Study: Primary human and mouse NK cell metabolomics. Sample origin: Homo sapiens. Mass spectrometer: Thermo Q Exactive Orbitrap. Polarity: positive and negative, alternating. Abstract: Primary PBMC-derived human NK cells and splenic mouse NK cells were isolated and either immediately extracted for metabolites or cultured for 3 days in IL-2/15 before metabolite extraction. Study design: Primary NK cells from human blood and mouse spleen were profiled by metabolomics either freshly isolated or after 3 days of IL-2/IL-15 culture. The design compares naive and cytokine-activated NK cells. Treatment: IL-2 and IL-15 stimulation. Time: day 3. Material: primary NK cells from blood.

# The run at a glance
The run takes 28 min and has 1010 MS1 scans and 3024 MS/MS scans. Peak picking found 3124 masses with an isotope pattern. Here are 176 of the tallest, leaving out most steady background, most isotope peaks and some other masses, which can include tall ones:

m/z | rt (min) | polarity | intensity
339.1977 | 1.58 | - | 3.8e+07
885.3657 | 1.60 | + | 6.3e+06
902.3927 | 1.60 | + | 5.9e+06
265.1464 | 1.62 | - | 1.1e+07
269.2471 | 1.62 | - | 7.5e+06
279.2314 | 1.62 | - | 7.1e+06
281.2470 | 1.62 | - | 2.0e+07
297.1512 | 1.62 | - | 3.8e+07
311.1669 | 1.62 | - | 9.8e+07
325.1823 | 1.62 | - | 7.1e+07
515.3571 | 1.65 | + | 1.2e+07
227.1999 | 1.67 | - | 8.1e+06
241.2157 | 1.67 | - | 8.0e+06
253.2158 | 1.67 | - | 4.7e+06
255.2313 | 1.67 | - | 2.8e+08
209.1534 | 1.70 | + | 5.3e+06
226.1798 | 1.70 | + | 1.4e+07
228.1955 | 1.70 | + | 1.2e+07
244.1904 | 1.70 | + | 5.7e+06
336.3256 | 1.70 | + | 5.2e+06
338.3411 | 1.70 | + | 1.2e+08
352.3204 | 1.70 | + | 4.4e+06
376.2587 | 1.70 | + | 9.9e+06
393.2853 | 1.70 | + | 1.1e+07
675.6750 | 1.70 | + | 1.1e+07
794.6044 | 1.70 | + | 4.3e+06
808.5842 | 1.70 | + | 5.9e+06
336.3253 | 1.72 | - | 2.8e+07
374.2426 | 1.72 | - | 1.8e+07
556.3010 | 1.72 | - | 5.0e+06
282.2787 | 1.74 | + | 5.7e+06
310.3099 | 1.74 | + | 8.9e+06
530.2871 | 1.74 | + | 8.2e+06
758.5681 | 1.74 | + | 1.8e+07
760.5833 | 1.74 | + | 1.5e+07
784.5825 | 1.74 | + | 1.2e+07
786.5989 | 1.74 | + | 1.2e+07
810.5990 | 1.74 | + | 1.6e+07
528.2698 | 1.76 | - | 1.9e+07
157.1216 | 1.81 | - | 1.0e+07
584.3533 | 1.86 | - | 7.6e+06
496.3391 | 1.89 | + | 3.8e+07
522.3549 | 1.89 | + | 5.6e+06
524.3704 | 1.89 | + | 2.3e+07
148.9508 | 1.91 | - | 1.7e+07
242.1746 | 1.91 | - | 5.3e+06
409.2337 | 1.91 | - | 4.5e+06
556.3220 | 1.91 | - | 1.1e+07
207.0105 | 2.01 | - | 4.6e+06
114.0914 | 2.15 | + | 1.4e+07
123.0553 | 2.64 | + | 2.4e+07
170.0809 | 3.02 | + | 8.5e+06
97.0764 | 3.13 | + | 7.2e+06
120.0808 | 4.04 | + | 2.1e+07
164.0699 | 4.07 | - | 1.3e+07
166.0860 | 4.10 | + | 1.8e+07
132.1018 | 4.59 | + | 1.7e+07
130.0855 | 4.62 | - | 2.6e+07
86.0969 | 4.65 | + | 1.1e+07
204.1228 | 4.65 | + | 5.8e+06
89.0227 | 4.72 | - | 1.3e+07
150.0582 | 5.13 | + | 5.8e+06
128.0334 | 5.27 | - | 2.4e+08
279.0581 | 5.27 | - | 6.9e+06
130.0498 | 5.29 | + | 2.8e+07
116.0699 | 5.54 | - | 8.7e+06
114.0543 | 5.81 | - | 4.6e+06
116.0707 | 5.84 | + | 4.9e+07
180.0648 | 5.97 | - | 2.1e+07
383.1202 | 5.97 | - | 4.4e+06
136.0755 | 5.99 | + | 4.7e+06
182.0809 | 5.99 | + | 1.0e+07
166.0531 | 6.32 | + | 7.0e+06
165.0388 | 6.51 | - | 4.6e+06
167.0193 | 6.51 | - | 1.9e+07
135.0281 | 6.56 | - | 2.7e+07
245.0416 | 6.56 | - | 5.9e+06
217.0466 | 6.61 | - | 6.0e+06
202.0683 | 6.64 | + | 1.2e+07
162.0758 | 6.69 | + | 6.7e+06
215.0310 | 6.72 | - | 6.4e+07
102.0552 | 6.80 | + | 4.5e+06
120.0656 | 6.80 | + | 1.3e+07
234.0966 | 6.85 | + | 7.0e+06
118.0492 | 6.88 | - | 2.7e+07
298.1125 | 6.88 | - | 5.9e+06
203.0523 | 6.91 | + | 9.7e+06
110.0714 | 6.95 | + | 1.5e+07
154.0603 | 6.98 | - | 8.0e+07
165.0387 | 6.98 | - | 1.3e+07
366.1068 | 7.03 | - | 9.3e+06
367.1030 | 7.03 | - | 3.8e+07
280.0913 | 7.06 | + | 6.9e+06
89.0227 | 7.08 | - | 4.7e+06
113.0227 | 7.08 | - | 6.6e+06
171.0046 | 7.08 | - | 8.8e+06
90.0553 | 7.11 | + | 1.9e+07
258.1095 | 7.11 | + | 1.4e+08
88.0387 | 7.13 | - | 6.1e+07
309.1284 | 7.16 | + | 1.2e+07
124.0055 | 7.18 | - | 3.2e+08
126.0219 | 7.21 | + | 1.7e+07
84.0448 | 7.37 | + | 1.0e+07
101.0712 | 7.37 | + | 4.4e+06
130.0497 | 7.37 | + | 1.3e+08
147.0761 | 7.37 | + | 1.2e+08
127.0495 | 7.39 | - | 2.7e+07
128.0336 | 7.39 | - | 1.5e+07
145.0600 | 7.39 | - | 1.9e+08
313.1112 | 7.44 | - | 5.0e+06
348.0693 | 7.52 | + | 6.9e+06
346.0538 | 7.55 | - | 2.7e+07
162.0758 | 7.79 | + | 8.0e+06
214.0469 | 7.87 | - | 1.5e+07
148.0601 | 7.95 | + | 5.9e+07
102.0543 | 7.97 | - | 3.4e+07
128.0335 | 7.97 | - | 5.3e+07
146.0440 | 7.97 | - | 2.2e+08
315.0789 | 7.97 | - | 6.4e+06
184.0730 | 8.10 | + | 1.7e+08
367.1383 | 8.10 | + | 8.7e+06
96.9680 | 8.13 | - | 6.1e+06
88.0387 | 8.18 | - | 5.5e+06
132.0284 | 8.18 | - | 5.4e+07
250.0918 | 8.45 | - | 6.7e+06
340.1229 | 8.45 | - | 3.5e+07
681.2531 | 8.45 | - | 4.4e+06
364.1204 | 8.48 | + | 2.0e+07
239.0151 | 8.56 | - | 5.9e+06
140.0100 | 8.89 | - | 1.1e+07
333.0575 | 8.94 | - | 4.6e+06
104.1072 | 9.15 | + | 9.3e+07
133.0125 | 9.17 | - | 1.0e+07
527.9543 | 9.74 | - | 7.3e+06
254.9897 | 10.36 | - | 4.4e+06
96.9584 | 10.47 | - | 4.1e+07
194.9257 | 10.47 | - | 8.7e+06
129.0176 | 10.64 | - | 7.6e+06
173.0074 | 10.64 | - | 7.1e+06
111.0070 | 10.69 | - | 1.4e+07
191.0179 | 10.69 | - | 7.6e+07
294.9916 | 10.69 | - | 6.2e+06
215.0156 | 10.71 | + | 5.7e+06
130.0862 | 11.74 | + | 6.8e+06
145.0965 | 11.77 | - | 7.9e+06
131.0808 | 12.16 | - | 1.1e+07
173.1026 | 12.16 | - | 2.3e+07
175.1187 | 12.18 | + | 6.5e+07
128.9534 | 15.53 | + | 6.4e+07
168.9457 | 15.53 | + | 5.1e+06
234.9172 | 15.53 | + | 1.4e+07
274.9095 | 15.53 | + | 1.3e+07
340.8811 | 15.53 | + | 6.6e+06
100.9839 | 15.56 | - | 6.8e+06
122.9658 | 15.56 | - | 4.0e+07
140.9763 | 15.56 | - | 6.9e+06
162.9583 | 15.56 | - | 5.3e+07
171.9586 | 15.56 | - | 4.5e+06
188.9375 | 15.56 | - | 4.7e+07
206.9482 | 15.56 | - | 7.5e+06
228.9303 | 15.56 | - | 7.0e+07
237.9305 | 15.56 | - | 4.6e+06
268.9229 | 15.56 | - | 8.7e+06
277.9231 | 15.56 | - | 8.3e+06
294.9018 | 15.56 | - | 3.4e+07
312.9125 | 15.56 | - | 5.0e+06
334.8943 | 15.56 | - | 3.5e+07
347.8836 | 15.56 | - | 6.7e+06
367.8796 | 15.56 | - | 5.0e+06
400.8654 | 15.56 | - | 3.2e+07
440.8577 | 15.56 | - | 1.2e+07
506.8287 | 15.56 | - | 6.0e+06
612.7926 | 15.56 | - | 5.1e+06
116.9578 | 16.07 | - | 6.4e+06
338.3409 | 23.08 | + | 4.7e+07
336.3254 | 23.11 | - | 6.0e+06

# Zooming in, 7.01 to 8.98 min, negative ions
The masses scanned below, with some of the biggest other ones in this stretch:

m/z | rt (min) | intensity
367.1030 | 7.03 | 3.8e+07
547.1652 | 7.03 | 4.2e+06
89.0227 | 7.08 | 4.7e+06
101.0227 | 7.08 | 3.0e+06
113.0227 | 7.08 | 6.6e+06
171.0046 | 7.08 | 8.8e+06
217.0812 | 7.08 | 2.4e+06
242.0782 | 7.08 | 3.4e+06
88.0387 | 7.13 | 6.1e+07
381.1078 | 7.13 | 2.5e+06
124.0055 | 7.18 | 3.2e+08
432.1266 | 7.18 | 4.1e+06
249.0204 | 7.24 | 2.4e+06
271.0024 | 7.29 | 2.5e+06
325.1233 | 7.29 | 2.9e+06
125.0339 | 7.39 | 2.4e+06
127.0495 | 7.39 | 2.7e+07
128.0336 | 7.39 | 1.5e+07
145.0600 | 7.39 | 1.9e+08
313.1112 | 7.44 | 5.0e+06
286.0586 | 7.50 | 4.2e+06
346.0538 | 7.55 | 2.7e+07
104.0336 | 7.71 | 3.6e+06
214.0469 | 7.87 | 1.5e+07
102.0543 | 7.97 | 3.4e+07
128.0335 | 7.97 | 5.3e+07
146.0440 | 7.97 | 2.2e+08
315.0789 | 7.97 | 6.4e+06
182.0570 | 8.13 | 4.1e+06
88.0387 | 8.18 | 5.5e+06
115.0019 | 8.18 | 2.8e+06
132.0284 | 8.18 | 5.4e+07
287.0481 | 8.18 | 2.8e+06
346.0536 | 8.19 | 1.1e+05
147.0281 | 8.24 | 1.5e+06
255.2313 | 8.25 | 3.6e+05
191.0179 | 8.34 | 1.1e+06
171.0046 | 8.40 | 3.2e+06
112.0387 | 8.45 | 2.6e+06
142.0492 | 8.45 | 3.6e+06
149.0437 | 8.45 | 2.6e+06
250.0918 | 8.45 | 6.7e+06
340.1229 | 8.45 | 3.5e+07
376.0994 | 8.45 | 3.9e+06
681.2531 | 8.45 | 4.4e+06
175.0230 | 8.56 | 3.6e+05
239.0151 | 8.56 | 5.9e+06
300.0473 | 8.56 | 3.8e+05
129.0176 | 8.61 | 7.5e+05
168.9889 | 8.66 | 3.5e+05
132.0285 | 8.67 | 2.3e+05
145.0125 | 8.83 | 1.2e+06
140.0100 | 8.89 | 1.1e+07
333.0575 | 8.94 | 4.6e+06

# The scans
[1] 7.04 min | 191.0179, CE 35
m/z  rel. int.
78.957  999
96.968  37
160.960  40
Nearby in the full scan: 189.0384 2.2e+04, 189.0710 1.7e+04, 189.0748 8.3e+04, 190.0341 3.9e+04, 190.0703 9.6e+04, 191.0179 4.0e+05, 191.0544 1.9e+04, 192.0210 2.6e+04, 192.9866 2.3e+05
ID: Composition C6H7O7-; not identified further. A better scan would help confirm this. Some main peaks are unassigned, so the spectrum may be mixed.

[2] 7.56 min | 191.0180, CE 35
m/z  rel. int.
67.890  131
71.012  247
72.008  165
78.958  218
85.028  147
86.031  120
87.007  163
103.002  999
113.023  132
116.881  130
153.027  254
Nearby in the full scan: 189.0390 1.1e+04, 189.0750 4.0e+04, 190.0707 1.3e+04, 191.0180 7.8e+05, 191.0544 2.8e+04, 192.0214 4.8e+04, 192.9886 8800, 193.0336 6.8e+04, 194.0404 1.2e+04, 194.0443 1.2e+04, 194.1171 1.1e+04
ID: Tentative composition C6H7O7-. Some main peaks are unassigned, so the spectrum may be mixed.

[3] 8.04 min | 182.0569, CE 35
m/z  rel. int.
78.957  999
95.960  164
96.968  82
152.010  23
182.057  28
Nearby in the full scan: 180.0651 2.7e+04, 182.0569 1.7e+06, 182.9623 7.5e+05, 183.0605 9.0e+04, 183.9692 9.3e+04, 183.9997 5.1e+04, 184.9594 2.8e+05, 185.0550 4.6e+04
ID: Likely inorganic or metal-containing ion.

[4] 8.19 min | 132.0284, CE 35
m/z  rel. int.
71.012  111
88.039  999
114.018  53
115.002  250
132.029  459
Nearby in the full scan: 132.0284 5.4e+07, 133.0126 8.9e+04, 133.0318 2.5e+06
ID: Losses from the precursor: NH3 to 115.002, CO2 to 88.039.

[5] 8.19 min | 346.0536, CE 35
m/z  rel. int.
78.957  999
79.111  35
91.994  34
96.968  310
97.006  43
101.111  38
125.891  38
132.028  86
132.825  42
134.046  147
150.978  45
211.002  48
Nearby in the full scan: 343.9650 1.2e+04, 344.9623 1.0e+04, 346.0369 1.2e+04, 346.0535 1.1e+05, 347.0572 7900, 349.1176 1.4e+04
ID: Tentative composition C9H17NO11P-. This ion alone may not settle the call. Some main peaks are unassigned, so the spectrum may be mixed.

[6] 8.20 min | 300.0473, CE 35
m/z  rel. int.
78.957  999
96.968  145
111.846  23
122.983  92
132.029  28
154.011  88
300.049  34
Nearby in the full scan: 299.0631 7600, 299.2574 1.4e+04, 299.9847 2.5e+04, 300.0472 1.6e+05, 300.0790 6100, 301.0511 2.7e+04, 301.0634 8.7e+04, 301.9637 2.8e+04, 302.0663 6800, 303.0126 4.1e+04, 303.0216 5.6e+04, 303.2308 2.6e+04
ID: C8H15NO9P-; most likely C8H16NO9P as [M-H]-. No structure assigned. Some main peaks are unassigned, so the spectrum may be mixed.

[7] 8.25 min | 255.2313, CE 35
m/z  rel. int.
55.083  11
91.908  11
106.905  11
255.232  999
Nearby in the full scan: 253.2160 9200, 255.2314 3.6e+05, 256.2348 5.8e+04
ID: Tentative composition C16H31O2-. A better scan would help confirm this.

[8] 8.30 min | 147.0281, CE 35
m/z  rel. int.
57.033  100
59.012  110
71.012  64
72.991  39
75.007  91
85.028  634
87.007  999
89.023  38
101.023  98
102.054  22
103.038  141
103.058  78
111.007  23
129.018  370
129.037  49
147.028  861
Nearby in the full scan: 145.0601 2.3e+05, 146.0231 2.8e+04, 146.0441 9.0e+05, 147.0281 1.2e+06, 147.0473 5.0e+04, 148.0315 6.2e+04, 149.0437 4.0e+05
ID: Losses from the precursor: H2O to 129.018, CO2 to 103.038, C2H4O2 to 87.007.

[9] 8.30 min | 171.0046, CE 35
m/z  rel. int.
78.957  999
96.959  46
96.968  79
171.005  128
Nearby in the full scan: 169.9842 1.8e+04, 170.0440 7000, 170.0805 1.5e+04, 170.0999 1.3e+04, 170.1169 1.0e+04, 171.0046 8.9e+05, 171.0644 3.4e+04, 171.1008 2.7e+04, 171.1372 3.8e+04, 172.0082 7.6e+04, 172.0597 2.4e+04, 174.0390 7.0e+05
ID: C3H8O6P-; most likely C3H9O6P as [M-H]-. No structure assigned. Some main peaks are unassigned, so the spectrum may be mixed.

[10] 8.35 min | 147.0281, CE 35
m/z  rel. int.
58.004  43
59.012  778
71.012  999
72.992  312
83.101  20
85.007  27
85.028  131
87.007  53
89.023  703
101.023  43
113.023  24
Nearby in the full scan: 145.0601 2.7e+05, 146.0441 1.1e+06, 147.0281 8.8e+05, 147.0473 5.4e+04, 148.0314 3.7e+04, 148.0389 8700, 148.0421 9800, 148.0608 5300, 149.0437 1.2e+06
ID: Tentative composition C5H7O5-. Some main peaks are unassigned, so the spectrum may be mixed.

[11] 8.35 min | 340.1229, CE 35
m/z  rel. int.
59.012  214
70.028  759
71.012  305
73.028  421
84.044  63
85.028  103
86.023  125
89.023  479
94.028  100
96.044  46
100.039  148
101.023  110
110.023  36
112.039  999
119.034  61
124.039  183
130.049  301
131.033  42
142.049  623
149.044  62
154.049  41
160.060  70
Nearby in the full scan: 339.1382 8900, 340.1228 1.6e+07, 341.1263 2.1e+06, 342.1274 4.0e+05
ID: C12H22NO10-; most likely C12H23NO10 as [M-H]-. No structure assigned.

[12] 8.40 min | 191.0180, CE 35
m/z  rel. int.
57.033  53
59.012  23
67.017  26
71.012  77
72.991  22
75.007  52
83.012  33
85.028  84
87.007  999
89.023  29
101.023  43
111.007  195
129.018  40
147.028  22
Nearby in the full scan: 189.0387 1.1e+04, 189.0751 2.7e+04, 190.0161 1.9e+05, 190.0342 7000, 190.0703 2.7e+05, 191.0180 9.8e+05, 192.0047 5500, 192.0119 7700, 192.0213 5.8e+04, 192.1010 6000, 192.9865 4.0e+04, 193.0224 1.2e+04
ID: C6H7O7-; most likely C6H8O7 as [M-H]-. No structure assigned. Some main peaks are unassigned, so the spectrum may be mixed.

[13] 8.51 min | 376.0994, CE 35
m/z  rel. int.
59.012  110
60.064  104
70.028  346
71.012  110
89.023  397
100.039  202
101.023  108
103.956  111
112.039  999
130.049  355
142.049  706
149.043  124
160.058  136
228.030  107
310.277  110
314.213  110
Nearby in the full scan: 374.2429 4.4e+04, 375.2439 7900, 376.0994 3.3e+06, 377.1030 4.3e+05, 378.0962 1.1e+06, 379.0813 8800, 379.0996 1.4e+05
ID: Elutes with scan 11, and the two masses fit one molecule, C12H23NO10, as [M-H]- there and [M+Cl]- here. The ion is then C12H23ClNO10-.

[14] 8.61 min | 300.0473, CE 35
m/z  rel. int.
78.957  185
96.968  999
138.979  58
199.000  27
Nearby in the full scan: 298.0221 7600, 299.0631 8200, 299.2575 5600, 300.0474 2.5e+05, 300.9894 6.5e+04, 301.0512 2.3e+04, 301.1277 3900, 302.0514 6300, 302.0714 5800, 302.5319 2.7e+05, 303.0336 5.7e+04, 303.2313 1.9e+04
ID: Tentative composition C9H11N5O5P-. This ion alone may not settle the call. Some main peaks are unassigned, so the spectrum may be mixed.

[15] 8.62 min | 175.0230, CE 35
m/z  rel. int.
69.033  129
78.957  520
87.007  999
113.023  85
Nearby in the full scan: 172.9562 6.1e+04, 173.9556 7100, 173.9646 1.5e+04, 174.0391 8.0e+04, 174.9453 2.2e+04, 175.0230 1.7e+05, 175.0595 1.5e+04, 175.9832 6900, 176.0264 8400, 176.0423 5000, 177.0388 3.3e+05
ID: Composition C6H7O6-; not identified further. A better scan would help confirm this. Some main peaks are unassigned, so the spectrum may be mixed.

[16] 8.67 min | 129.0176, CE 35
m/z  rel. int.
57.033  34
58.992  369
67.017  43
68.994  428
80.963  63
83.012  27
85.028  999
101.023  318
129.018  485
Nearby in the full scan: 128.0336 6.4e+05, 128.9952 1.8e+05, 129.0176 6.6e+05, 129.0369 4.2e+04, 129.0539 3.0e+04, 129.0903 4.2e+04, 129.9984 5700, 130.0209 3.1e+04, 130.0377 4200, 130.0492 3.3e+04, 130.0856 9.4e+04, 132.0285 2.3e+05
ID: Tentative composition C5H5O4-.

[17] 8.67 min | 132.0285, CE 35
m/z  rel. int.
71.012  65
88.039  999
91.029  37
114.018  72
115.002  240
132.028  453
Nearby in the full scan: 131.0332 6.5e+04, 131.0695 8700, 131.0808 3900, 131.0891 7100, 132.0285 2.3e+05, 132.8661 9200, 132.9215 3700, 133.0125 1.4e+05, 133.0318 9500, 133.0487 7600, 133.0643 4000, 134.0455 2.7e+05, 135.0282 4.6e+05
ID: Losses from the precursor: NH3 to 115.002, CO2 to 88.039.

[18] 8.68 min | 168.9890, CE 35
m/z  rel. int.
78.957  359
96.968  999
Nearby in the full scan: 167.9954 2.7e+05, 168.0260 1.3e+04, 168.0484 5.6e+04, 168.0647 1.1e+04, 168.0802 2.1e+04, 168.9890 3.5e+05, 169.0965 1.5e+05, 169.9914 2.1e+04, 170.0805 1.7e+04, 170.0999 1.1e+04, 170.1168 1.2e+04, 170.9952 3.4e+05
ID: Composition C3H6O6P-; not identified further. Some main peaks are unassigned, so the spectrum may be mixed.

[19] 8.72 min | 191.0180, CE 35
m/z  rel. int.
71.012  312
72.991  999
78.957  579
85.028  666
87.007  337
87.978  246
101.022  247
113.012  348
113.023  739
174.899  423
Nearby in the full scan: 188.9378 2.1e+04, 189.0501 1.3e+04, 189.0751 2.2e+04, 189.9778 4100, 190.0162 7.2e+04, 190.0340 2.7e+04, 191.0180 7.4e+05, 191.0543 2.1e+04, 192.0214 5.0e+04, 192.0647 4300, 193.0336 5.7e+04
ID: Tentative composition C6H7O7-. This ion alone may not settle the call. Some main peaks are unassigned, so the spectrum may be mixed.

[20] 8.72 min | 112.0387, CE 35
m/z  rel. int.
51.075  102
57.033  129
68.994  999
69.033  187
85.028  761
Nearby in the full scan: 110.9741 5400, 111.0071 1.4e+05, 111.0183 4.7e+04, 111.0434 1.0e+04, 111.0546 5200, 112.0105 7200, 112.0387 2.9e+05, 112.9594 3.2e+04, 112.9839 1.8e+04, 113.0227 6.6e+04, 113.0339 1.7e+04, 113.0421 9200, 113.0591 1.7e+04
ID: Losses from the precursor: HCN to 85.028, HNCO to 69.033.

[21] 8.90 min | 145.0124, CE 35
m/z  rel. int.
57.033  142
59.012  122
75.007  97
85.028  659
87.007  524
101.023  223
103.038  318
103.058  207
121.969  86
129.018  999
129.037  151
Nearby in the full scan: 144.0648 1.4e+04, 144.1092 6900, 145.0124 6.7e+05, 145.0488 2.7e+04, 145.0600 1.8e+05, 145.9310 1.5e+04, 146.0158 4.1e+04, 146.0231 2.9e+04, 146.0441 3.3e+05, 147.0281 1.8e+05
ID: Tentative composition C5H5O5-. Some main peaks are unassigned, so the spectrum may be mixed.

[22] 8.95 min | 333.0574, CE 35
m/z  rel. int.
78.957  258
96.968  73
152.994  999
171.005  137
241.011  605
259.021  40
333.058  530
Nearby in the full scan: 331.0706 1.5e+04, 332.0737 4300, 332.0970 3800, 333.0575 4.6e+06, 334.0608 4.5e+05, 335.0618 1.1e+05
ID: Losses from the precursor: C6H10O5 to 171.005, C6H12O6 to 152.994. Formula candidates: C11H13N2O10- 0.37.

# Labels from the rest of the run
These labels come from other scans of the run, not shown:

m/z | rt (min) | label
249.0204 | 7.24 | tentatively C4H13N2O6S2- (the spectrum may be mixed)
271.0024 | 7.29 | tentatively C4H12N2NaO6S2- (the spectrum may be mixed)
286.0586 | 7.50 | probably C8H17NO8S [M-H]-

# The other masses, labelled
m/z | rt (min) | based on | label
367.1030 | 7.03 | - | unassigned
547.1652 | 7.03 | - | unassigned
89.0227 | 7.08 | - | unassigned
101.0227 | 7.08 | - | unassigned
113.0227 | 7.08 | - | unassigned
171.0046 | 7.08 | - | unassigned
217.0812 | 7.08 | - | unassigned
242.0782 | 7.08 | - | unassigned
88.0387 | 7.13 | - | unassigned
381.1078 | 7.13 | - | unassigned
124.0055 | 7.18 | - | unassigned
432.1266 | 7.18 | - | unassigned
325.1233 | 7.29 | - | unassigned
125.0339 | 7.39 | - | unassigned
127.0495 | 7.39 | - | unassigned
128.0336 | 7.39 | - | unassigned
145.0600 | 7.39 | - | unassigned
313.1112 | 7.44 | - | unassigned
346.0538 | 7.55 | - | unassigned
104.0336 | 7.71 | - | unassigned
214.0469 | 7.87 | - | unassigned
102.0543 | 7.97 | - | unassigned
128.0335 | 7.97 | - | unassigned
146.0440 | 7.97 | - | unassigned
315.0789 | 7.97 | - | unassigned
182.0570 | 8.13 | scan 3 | probably an inorganic or metal-containing ion
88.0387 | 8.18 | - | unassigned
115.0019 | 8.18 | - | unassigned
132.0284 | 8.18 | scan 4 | unassigned
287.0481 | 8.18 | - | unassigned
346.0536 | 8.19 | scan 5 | tentatively C9H17NO11P- (the spectrum may be mixed)
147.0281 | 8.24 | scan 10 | tentatively C5H7O5- (the spectrum may be mixed)
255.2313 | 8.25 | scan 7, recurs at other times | tentatively C16H31O2- (perhaps background, or a peak's tail)
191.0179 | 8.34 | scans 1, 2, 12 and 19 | probably C6H8O7 [M-H]- (the spectrum may be mixed)
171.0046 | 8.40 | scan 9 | probably C3H9O6P [M-H]- (the spectrum may be mixed)
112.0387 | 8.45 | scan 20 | unassigned
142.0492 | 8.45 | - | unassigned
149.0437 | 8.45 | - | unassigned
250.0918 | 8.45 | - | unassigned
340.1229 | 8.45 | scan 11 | probably C12H23NO10 [M-H]-
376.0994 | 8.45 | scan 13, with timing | probably [M+Cl]- of the molecule that gives 340.1229 (C12H23NO10)
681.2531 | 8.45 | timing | probably [2M-H]- of the molecule that gives 340.1229 (C12H23NO10)
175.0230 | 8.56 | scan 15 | probably C6H7O6- (the spectrum may be mixed)
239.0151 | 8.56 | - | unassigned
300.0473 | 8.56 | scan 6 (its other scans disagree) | probably C8H16NO9P [M-H]- (the spectrum may be mixed)
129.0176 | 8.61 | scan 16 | tentatively C5H5O4-
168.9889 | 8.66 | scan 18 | probably C3H6O6P- (the spectrum may be mixed)
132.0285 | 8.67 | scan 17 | unassigned
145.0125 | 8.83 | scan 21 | tentatively C5H5O5- (the spectrum may be mixed)
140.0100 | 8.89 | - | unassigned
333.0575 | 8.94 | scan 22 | unassigned

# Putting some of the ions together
- At 8.45 min, 3 masses probably come from one molecule, C12H23NO10: 340.1229 [M-H]-, 376.0994 [M+Cl]- and 681.2531 [2M-H]-.